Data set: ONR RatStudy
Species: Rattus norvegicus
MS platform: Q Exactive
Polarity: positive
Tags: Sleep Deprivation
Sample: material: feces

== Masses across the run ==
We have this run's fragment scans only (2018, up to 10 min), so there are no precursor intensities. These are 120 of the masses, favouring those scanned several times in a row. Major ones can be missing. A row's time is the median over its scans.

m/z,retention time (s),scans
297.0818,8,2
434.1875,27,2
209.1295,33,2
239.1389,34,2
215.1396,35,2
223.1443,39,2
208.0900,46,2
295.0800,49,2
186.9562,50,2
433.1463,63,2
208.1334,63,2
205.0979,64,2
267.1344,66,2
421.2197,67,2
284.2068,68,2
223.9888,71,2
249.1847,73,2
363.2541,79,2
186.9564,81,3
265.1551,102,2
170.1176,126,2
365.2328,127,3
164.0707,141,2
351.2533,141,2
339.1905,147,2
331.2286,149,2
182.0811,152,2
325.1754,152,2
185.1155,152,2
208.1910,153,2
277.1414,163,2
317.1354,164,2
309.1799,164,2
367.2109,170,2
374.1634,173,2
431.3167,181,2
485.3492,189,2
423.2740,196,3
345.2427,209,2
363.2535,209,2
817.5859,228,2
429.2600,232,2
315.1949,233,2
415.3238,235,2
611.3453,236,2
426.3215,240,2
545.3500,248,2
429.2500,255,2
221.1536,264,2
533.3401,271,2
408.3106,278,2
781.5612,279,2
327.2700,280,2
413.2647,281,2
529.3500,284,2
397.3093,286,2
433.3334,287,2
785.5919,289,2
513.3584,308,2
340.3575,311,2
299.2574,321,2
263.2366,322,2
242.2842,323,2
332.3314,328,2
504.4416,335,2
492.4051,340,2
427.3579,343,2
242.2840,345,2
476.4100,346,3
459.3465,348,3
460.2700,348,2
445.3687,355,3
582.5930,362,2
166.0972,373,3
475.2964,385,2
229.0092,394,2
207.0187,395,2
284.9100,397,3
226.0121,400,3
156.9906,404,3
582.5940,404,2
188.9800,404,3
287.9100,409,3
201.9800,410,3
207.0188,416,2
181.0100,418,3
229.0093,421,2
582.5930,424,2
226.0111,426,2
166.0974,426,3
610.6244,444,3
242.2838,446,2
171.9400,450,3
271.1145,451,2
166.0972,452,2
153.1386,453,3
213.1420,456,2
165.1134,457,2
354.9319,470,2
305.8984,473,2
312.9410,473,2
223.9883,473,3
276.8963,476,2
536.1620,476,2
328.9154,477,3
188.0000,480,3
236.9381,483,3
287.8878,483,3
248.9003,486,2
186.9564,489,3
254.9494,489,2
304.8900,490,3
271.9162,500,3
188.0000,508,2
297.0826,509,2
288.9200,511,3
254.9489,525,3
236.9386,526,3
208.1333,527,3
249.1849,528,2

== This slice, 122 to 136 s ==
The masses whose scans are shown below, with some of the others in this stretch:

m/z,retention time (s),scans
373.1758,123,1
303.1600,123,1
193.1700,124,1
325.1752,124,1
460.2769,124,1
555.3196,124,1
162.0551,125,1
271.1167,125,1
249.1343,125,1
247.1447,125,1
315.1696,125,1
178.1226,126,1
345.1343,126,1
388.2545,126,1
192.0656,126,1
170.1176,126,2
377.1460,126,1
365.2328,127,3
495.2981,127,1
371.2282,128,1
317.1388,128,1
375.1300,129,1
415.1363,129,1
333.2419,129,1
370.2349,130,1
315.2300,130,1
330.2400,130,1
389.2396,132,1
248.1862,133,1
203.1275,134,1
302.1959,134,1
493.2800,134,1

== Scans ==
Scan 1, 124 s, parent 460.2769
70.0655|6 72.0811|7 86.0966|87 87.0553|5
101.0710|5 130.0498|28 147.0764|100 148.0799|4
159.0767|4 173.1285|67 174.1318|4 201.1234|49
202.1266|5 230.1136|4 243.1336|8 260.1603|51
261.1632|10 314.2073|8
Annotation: Assigned ions: 173.1285 C8H17N2O2+, 147.0764 C5H11N2O3+, 86.0966 C5H12N+. C20H38N5O7+; most likely C20H37N5O7 as [M+H]+. No structure assigned. Estimated probability 0.99.

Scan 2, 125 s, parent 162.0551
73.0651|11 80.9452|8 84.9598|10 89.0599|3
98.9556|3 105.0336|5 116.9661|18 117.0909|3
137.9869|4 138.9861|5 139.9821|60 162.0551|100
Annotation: Tentative composition C9H8NO2+. A better scan would help confirm this.

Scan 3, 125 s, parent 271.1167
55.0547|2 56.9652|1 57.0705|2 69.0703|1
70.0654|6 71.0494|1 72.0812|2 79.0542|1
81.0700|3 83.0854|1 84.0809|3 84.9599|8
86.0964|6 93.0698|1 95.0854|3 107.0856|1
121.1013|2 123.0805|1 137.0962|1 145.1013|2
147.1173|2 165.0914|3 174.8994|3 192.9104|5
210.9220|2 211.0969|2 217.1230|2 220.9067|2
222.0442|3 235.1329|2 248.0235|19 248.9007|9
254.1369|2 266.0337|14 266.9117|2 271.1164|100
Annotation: Precursor loses C6H8O6 to 95.0854. By mass alone: 95.0854 C7H11+, 86.0964 C5H12N+, 84.0809 C5H10N+, 81.0700 C6H9+, 70.0654 C4H8N+. Possible markers: 86.0964 (leucine or isoleucine immonium), 84.0809 (lysine or pipecolate immonium), 70.0654 (proline immonium). Formula: undetermined. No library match.

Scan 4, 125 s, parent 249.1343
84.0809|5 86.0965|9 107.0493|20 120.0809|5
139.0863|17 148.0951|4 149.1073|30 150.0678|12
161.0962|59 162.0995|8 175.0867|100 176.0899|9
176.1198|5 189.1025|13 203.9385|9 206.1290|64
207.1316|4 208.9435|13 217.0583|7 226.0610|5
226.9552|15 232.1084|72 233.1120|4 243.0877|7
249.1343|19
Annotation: Tentative composition C11H21O6+. A better scan would help confirm this. Much of the strong signal is not assigned to this ion.

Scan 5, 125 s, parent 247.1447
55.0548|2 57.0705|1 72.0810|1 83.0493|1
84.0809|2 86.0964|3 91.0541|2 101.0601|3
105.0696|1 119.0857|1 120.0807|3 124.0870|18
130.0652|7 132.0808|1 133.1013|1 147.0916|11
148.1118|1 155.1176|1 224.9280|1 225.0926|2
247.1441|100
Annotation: Ion formula C14H19N2O2+; adduct and structure open. Estimated probability 0.96.

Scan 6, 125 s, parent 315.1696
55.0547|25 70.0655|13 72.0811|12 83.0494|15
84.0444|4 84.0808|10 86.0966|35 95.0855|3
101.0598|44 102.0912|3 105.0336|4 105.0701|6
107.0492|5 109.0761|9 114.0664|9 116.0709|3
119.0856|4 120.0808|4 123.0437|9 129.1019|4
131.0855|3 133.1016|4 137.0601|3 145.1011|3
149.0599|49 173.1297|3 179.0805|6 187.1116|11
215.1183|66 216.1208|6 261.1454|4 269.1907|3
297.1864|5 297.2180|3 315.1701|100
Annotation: Tentative composition C18H23N2O3+. This spectrum alone may not be enough to confirm it. Estimated probability 0.60.

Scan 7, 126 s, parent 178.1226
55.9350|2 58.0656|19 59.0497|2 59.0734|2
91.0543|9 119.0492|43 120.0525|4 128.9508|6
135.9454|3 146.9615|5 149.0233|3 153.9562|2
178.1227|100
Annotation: Precursor loses C3H9N to 119.0492. [M]+ of C11H16NO; best candidate, uncertain: trimethyl(phenacyl)azanium, C[N+](C)(C)CC(=O)c1ccccc1. Estimated probability 0.63.
Structure candidates for C11H16NO [M]+, most likely first:
- trimethyl(phenacyl)azanium, C[N+](C)(C)CC(=O)c1ccccc1: 0.63
- not listed: 0.37

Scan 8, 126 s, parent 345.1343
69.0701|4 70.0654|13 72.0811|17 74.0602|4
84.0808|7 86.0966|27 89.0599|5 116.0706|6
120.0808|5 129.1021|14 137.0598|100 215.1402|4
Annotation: By mass alone: 116.0706 C5H10NO2+, 86.0966 C5H12N+, 84.0808 C5H10N+, 72.0811 C4H10N+, 70.0654 C4H8N+. Possible markers: 86.0966 (leucine or isoleucine immonium). Formula: undetermined. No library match.

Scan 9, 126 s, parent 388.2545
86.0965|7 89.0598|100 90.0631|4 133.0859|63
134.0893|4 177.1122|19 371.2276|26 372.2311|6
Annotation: Precursor loses NH3 to 371.2276. [M+NH4]+ of C16H34O9, probably Octaethylene glycol, OCCOCCOCCOCCOCCOCCOCCOCCO. Estimated probability 0.72.
Structure candidates for C16H34O9 [M+NH4]+, most likely first:
- Octaethylene glycol, OCCOCCOCCOCCOCCOCCOCCOCCO: 0.72
- not listed: 0.28

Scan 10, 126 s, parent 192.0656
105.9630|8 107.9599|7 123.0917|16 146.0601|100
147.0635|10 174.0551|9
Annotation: Precursor loses CH2O2 to 146.0601. [M+H]+ of C10H9NO3; best candidate, uncertain: 5-hydroxyindole-3-acetic acid, O=C(O)Cc1c[nH]c2ccc(O)cc12. Estimated probability 0.54.
Structure candidates for C10H9NO3 [M+H]+, most likely first:
- 5-hydroxyindole-3-acetic acid, O=C(O)Cc1c[nH]c2ccc(O)cc12: 0.54
- (2-oxo-2,3-dihydro-1H-indol-3-yl)acetic acid, O=C(O)CC1C(O)=Nc2ccccc21: 0.07
- not listed: 0.39

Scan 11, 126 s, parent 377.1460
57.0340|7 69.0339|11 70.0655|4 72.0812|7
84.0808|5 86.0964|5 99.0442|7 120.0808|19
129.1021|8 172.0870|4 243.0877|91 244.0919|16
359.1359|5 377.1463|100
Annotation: Assigned product ions: 99.0442 C5H7O2+, 69.0339 C4H5O+, 57.0340 C3H5O+. Formula C17H20N4O6, ion [M+H]+. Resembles Riboflavin (Cc1cc2nc3c(=O)[nH]c(=O)nc-3n(CC(O)C(O)C(O)CO)c2cc1C) but not peak for peak; possibly an isomer.

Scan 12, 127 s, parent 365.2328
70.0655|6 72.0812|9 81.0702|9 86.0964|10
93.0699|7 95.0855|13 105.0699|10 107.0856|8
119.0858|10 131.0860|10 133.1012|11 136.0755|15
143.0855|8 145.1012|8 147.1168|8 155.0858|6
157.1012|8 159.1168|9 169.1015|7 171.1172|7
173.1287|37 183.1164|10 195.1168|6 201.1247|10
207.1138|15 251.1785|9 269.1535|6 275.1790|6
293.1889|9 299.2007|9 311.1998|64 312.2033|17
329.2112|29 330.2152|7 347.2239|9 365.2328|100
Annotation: Precursor loses H2O to 347.2239, 2 H2O to 329.2112, 3 H2O to 311.1998. By mass alone: 133.1012 C10H13+, 131.0860 C10H11+, 105.0699 C8H9+, 95.0855 C7H11+, 86.0964 C5H12N+. Possible markers: 86.0964 (leucine or isoleucine immonium). Formula: undetermined. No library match.

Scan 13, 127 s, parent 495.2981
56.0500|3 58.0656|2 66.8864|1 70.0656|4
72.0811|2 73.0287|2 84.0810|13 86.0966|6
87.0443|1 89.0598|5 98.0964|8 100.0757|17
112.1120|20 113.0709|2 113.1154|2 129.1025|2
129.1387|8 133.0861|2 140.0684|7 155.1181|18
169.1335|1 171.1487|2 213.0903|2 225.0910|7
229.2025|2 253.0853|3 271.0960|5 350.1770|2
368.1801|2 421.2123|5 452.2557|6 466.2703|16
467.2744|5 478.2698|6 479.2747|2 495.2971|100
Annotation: Fragment formulas: 466.2703 C27H36N3O4+, 155.1181 C8H15N2O+, 112.1120 C7H14N+, 100.0757 C5H10NO+, 98.0964 C6H12N+, 84.0810 C5H10N+. C28H39N4O4+; most likely C28H38N4O4 as [M+H]+. No structure assigned. Estimated probability 0.93.
Structure candidates for C28H38N4O4 [M+H]+, most likely first:
- O=C1CC2NCCCNCCCCN(CCCN1)C(=O)CCc1ccc(O)c(c1)Oc1ccc2cc1 (in silico): 0.17
- O=C1CC2NCCCNCCCCN(CCCN1)C(=O)C(Cc1ccc(O)cc1)c1cc2ccc1O (in silico): 0.03
- not listed: 0.80

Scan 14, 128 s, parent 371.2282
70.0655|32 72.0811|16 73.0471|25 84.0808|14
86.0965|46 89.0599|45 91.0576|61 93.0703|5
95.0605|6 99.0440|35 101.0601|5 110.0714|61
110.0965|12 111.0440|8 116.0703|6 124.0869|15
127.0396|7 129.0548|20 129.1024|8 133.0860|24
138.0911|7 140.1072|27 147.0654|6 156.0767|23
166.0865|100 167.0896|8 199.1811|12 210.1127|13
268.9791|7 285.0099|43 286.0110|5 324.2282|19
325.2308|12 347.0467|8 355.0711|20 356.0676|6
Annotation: Elutes with scan 9, and together they fit one molecule, C16H34O9, as [M+NH4]+ there and [M+H]+ here. Going by this scan only: By mass alone: 89.0599 C4H9O2+, 86.0965 C5H12N+, 84.0808 C5H10N+, 72.0811 C4H10N+, 70.0655 C4H8N+. Possible markers: 89.0599 (polyethylene glycol unit), 86.0965 (leucine or isoleucine immonium), 70.0655 (proline immonium). Formula: undetermined. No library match.

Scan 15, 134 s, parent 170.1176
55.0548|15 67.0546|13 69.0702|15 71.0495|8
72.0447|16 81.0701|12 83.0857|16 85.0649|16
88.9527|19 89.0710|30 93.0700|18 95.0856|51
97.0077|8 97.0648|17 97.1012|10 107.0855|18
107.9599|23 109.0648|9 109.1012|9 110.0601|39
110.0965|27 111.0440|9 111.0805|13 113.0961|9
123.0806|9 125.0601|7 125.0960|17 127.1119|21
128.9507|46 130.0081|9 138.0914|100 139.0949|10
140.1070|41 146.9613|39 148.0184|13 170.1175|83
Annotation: Precursor loses CH2O to 140.1070, CH4O to 138.0914, C2H4O2 to 110.0965, C2H5NO2 to 95.0856. C9H16NO2+; most likely C9H15NO2 as [M+H]+. No structure assigned. Estimated probability 0.81.

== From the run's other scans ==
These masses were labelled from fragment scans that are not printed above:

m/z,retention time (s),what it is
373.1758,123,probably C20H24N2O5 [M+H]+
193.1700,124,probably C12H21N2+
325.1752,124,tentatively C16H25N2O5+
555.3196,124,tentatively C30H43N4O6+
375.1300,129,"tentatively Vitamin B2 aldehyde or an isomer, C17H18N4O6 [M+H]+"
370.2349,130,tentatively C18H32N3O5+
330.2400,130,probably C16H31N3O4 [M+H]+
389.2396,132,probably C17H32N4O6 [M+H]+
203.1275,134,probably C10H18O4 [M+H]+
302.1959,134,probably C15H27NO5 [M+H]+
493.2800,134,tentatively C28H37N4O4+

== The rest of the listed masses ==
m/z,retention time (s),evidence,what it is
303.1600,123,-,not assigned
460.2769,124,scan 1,probably C20H37N5O7 [M+H]+
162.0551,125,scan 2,tentatively C9H8NO2+
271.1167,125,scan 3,not assigned
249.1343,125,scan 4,tentatively C11H21O6+ (the spectrum may be mixed)
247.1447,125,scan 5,C14H19N2O2+
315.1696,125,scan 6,tentatively C18H23N2O3+
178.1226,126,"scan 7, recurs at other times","tentatively trimethyl(phenacyl)azanium, C11H16NO [M]+ (perhaps background, or a peak's tail)"
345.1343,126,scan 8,not assigned
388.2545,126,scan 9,"likely Octaethylene glycol, C16H34O9 [M+NH4]+, usually a lab contaminant"
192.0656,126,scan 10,"tentatively 5-hydroxyindole-3-acetic acid, C10H9NO3 [M+H]+"
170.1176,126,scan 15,probably C9H15NO2 [M+H]+
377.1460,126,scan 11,"tentatively Riboflavin or an isomer, C17H20N4O6 [M+H]+"
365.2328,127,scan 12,not assigned
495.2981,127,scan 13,probably C28H38N4O4 [M+H]+
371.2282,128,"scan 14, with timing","probably [M+H]+ of the molecule that gives 388.2545 (likely Octaethylene glycol), usually a lab contaminant"
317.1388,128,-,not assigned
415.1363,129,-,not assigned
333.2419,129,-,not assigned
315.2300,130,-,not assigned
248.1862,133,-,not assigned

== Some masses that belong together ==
- At 126 s, 2 masses probably come from one molecule, likely Octaethylene glycol (C16H34O9), usually a lab contaminant: 388.2545 [M+NH4]+ and 371.2282 [M+H]+.